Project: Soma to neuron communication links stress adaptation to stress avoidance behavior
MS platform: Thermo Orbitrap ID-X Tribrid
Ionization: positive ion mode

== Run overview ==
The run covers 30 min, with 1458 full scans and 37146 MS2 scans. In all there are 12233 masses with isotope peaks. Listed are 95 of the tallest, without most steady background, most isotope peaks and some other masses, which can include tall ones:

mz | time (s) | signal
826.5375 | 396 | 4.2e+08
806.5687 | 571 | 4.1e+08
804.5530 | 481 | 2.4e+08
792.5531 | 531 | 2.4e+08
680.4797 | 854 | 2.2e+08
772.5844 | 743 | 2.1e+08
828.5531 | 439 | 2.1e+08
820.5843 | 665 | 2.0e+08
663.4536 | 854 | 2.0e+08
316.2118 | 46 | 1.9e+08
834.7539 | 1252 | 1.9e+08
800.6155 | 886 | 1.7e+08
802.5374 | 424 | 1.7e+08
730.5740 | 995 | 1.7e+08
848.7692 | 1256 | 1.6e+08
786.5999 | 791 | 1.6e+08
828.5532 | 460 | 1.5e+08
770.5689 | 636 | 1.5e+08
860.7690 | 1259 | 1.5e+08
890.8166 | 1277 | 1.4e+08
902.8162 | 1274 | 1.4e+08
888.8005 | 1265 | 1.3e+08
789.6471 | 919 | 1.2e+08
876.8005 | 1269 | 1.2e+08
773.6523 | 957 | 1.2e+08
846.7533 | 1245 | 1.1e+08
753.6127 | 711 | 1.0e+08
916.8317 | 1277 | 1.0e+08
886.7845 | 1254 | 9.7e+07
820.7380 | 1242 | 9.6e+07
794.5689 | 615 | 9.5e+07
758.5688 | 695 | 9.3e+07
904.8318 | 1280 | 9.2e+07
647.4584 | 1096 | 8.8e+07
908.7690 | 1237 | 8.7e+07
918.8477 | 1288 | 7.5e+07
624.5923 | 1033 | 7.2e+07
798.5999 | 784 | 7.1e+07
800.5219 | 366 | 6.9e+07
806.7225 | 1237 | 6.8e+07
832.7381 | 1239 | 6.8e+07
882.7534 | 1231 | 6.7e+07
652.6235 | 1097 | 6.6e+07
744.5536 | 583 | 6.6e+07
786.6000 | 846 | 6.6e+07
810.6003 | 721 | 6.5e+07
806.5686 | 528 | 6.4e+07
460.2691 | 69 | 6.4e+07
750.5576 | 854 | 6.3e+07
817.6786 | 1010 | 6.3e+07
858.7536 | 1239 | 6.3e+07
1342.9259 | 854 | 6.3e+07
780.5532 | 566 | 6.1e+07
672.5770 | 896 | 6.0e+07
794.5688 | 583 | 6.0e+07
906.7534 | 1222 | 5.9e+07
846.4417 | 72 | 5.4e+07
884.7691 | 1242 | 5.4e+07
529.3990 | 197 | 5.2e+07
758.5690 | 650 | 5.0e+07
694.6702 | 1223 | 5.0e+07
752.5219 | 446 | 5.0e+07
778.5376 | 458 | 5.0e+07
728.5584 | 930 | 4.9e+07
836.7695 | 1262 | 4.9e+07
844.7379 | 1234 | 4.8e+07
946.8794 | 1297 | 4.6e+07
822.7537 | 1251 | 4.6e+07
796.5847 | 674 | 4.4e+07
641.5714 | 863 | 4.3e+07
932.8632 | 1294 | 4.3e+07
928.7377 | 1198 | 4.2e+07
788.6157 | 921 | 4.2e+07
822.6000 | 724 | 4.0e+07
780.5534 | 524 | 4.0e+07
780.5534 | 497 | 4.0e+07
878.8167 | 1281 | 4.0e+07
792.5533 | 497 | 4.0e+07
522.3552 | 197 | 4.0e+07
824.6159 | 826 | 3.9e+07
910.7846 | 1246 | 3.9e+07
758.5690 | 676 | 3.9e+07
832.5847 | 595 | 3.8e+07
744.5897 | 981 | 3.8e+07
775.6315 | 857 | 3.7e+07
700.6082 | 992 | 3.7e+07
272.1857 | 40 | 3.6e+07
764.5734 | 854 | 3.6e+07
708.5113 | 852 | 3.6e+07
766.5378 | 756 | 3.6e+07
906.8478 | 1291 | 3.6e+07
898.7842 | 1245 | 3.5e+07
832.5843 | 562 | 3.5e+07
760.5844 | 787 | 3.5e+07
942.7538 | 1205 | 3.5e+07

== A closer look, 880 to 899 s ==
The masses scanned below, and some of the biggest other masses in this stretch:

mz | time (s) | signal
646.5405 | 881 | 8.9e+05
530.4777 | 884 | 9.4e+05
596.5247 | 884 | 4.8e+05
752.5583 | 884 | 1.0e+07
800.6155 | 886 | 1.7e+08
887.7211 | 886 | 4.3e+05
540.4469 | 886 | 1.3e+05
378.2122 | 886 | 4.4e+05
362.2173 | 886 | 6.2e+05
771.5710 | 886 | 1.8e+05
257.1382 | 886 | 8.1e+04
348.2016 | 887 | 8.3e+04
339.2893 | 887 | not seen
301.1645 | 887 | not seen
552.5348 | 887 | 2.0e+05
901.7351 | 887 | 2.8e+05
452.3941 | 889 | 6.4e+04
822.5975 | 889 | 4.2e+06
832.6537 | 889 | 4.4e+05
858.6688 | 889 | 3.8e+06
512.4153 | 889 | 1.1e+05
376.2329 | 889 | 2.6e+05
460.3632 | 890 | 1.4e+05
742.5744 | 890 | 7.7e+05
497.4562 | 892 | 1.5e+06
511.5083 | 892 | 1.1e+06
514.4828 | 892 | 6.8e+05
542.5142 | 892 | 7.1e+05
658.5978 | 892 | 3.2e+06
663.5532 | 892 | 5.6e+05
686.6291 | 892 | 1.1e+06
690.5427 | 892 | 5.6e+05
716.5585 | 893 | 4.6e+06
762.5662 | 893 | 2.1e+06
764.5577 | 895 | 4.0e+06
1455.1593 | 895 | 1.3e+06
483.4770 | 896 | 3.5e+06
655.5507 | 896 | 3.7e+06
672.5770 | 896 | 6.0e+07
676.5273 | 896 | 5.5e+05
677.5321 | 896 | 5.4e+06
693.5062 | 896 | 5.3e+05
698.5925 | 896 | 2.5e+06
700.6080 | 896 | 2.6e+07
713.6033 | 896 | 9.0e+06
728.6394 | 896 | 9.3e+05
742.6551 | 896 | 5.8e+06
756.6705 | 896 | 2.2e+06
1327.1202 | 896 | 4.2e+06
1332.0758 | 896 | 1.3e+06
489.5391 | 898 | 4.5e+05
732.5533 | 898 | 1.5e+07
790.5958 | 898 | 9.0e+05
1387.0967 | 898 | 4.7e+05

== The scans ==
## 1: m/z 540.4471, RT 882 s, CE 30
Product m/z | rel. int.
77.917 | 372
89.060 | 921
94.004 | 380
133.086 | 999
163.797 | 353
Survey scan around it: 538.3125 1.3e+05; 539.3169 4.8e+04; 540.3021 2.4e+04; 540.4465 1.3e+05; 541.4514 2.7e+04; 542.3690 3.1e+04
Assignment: Best ion formula, uncertain: C28H62NO8+.
Possible structures for C28H58O8 [M+NH4]+ (probability):
- CCCCCCCCCCCCCCOCCOCCOCCOCCOCCOCCOCCO 0.26
- something else 0.74

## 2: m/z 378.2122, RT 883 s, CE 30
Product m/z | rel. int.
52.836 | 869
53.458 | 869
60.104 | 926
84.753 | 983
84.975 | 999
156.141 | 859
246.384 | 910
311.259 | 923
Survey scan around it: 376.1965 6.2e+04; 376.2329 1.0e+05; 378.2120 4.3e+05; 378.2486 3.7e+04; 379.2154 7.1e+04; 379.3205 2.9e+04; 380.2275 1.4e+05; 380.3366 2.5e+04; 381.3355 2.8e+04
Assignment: Best ion formula, uncertain: C17H32NO8+. This scan alone may not settle the call. Some main peaks are unassigned, so the spectrum may be mixed.

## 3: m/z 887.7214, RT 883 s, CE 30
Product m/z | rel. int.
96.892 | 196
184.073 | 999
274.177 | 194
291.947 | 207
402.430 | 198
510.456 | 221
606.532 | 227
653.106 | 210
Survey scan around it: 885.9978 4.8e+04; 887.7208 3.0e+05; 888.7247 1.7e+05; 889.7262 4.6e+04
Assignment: Best ion formula, uncertain: C50H100N2O8P+.
Peak formulas, by exact mass:
- 184.073 C5H15NO4P+

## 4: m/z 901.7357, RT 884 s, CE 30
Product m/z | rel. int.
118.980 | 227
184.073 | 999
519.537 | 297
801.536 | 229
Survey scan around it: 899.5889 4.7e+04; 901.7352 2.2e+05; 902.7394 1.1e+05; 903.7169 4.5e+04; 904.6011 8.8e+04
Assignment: Best ion formula, uncertain: C51H102N2O8P+.
Peak formulas, by exact mass:
- 184.073 C5H15NO4P+

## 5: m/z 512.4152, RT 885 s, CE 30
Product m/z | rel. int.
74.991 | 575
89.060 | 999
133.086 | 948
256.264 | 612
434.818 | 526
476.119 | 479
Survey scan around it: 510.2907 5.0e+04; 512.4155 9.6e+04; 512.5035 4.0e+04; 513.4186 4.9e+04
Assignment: Best ion formula, uncertain: C26H58NO8+. This scan alone may not settle the call.

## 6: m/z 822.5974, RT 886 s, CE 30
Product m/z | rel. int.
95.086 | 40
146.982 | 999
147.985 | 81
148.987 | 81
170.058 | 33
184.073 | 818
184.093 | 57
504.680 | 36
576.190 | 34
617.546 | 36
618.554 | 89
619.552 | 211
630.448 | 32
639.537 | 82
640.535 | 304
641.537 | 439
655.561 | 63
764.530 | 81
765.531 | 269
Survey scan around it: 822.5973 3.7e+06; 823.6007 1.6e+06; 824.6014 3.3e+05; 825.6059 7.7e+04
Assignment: Best ion formula, uncertain: C45H86NNaO8P+.
Peak formulas, by exact mass:
- 95.086 C7H11+
- 146.982 C2H5NaO4P+
- 184.093 C7H15NNaO3+
- 655.561 C41H76NaO4+

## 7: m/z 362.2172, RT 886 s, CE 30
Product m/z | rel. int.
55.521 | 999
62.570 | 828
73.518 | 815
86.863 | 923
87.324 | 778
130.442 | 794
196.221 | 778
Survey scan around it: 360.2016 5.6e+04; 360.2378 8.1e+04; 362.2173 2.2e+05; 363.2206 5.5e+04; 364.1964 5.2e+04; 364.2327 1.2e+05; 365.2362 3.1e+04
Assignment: Best ion formula, uncertain: C17H32NO7+. This scan alone may not settle the call. Some main peaks are unassigned, so the spectrum may be mixed.

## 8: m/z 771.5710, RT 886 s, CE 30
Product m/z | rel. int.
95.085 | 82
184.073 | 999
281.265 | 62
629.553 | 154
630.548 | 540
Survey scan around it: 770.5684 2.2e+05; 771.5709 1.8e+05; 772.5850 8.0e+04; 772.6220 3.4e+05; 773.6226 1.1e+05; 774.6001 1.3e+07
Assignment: Best ion formula, uncertain: C43H81NO8P+. Likely class: Glycerophospholipids. What was isolated is the M+1 isotope of that ion.

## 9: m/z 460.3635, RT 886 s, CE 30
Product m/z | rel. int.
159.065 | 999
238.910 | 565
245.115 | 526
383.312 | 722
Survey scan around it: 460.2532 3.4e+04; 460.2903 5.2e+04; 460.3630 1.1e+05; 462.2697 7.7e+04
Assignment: Best ion formula, uncertain: C25H50NO6+.

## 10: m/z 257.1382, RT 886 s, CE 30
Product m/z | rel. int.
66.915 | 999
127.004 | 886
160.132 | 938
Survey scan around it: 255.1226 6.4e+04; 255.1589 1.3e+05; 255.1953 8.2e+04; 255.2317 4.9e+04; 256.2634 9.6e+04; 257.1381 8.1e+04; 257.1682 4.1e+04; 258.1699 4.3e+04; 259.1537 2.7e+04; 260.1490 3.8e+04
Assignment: Best ion formula, uncertain: C13H21O5+. Another ion of the same compound would help confirm this.

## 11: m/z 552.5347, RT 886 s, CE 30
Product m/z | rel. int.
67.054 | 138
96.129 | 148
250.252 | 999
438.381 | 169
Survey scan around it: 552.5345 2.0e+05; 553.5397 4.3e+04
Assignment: Probably Cer 35:1;O2, C35H69NO3, as [M+H]+.
Peak formulas, by exact mass:
- 67.054 C5H7+
- 250.252 C17H32N+

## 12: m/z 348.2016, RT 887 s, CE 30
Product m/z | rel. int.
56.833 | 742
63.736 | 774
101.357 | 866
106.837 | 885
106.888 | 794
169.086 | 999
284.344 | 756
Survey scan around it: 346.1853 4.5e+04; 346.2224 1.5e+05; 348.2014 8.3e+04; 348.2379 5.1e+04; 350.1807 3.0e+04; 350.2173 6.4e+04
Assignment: Best ion formula, uncertain: C16H30NO7+. Another ion of the same compound would help confirm this. Some main peaks are unassigned, so the spectrum may be mixed.

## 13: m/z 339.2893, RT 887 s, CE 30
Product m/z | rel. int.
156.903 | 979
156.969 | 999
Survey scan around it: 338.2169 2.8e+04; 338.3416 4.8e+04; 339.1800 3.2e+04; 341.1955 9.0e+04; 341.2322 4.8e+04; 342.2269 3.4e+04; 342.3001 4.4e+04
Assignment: Composition C21H39O3+; not identified further. This scan alone may not settle the call. Some main peaks are unassigned, so the spectrum may be mixed.

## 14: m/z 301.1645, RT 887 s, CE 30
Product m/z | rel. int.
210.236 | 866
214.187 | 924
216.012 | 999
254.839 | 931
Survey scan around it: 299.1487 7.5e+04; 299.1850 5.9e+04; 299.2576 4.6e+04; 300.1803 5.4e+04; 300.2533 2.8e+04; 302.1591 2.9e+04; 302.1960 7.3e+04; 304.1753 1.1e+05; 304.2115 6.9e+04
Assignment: Best ion formula, uncertain: C15H25O6+. Another ion of the same compound would help confirm this. Some main peaks are unassigned, so the spectrum may be mixed.

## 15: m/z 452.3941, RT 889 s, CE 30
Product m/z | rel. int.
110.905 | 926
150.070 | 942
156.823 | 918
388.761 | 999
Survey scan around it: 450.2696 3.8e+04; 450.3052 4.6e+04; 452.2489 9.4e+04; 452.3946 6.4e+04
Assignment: Composition C24H54NO6+; not identified further. This scan alone may not settle the call. Some main peaks are unassigned, so the spectrum may be mixed. The spectrum may be mixed.

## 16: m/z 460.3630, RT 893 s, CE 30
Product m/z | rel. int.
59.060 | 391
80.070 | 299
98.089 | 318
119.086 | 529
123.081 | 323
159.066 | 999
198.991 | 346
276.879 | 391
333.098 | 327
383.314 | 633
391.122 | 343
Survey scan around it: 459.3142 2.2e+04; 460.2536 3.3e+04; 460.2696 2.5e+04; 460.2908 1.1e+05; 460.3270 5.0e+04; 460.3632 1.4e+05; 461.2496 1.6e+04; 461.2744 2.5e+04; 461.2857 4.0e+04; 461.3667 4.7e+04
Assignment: Best ion formula, uncertain: C25H50NO6+. The spectrum may be mixed.

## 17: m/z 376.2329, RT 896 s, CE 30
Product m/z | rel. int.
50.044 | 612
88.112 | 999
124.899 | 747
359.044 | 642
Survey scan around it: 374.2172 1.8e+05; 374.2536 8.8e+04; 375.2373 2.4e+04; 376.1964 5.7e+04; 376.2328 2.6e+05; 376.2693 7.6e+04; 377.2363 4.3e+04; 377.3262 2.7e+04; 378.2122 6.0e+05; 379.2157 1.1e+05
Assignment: Best ion formula, uncertain: C18H34NO7+. Another ion of the same compound would help confirm this. Some main peaks are unassigned, so the spectrum may be mixed.

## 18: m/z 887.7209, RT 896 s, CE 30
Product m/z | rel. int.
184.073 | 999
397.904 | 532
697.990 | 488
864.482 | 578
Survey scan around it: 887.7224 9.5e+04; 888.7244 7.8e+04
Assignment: C50H100N2O8P+; most likely C50H96NO8P as [M+NH4]+. No structure assigned. Some main peaks are unassigned, so the spectrum may be mixed.

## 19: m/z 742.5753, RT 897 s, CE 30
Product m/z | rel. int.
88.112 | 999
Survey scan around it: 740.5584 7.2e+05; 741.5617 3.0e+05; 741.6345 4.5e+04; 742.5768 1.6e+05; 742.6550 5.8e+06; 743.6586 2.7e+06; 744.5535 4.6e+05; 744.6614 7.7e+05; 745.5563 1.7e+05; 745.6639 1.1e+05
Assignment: Best ion formula, uncertain: C42H81NO7P+. The spectrum may be mixed.
Peak formulas, by exact mass:
- 88.112 C5H14N+

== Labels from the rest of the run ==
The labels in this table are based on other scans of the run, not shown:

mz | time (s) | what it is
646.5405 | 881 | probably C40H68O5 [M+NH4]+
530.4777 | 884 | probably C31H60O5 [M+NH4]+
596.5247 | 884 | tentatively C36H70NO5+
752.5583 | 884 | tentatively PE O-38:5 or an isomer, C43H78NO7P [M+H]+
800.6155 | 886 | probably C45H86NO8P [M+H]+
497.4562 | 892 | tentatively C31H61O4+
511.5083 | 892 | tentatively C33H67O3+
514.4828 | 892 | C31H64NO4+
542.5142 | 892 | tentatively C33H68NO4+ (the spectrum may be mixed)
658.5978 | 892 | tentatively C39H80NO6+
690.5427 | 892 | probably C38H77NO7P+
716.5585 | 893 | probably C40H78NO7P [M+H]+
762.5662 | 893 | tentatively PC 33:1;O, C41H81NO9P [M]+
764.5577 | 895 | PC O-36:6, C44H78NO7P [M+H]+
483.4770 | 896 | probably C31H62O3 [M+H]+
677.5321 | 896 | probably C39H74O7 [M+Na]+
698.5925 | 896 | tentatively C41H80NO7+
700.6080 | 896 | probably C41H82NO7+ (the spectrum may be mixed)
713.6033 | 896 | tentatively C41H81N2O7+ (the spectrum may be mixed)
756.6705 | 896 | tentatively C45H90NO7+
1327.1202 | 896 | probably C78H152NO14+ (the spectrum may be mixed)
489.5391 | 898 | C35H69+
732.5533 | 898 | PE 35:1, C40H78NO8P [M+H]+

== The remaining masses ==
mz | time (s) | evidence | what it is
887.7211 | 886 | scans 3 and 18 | probably C50H96NO8P [M+NH4]+ (the spectrum may be mixed)
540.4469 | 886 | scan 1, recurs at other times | tentatively C28H62NO8+ (perhaps background, or a peak's tail)
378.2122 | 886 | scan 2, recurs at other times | tentatively C17H32NO8+ (the spectrum may be mixed) (perhaps background, or a peak's tail)
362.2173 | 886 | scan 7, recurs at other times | tentatively C17H32NO7+ (the spectrum may be mixed) (perhaps background, or a peak's tail)
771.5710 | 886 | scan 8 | perhaps an isotope peak of C43H81NO8P+
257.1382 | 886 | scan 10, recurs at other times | tentatively C13H21O5+ (perhaps background, or a peak's tail)
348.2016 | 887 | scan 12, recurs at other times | tentatively C16H30NO7+ (the spectrum may be mixed) (perhaps background, or a peak's tail)
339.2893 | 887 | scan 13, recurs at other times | probably C21H39O3+ (the spectrum may be mixed) (not in the survey scan, so doubtful) (perhaps background, or a peak's tail)
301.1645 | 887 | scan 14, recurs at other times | tentatively C15H25O6+ (the spectrum may be mixed) (not in the survey scan, so doubtful) (perhaps background, or a peak's tail)
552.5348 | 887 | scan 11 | likely Cer 35:1;O2, C35H69NO3 [M+H]+
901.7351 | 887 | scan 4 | tentatively C51H102N2O8P+
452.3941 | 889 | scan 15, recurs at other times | probably C24H54NO6+ (the spectrum may be mixed) (perhaps background, or a peak's tail)
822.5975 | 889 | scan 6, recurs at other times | tentatively C45H86NNaO8P+ (perhaps background, or a peak's tail)
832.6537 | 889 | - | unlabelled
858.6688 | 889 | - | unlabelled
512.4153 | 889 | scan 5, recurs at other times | tentatively C26H58NO8+ (perhaps background, or a peak's tail)
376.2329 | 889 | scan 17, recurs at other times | tentatively C18H34NO7+ (the spectrum may be mixed) (perhaps background, or a peak's tail)
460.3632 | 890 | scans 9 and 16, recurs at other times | tentatively C25H50NO6+ (perhaps background, or a peak's tail)
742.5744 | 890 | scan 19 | tentatively C42H81NO7P+ (the spectrum may be mixed)
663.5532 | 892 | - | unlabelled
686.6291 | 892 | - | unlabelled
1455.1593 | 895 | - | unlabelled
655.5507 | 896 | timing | probably [M+H]+ of the molecule that gives 677.5321 (C39H74O7)
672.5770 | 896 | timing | probably [M+NH4]+ of the molecule that gives 677.5321 (C39H74O7)
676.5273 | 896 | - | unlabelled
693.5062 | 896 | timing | probably [M+K]+ of the molecule that gives 677.5321 (C39H74O7)
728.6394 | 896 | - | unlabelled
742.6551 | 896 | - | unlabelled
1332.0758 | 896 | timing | probably [2M+Na]+ of the molecule that gives 677.5321 (C39H74O7)
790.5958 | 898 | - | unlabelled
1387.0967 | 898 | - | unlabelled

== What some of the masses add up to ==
- At 896 s, 5 masses probably come from one molecule, C39H74O7: 677.5321 [M+Na]+, 655.5507 [M+H]+, 672.5770 [M+NH4]+, 693.5062 [M+K]+ and 1332.0758 [2M+Na]+.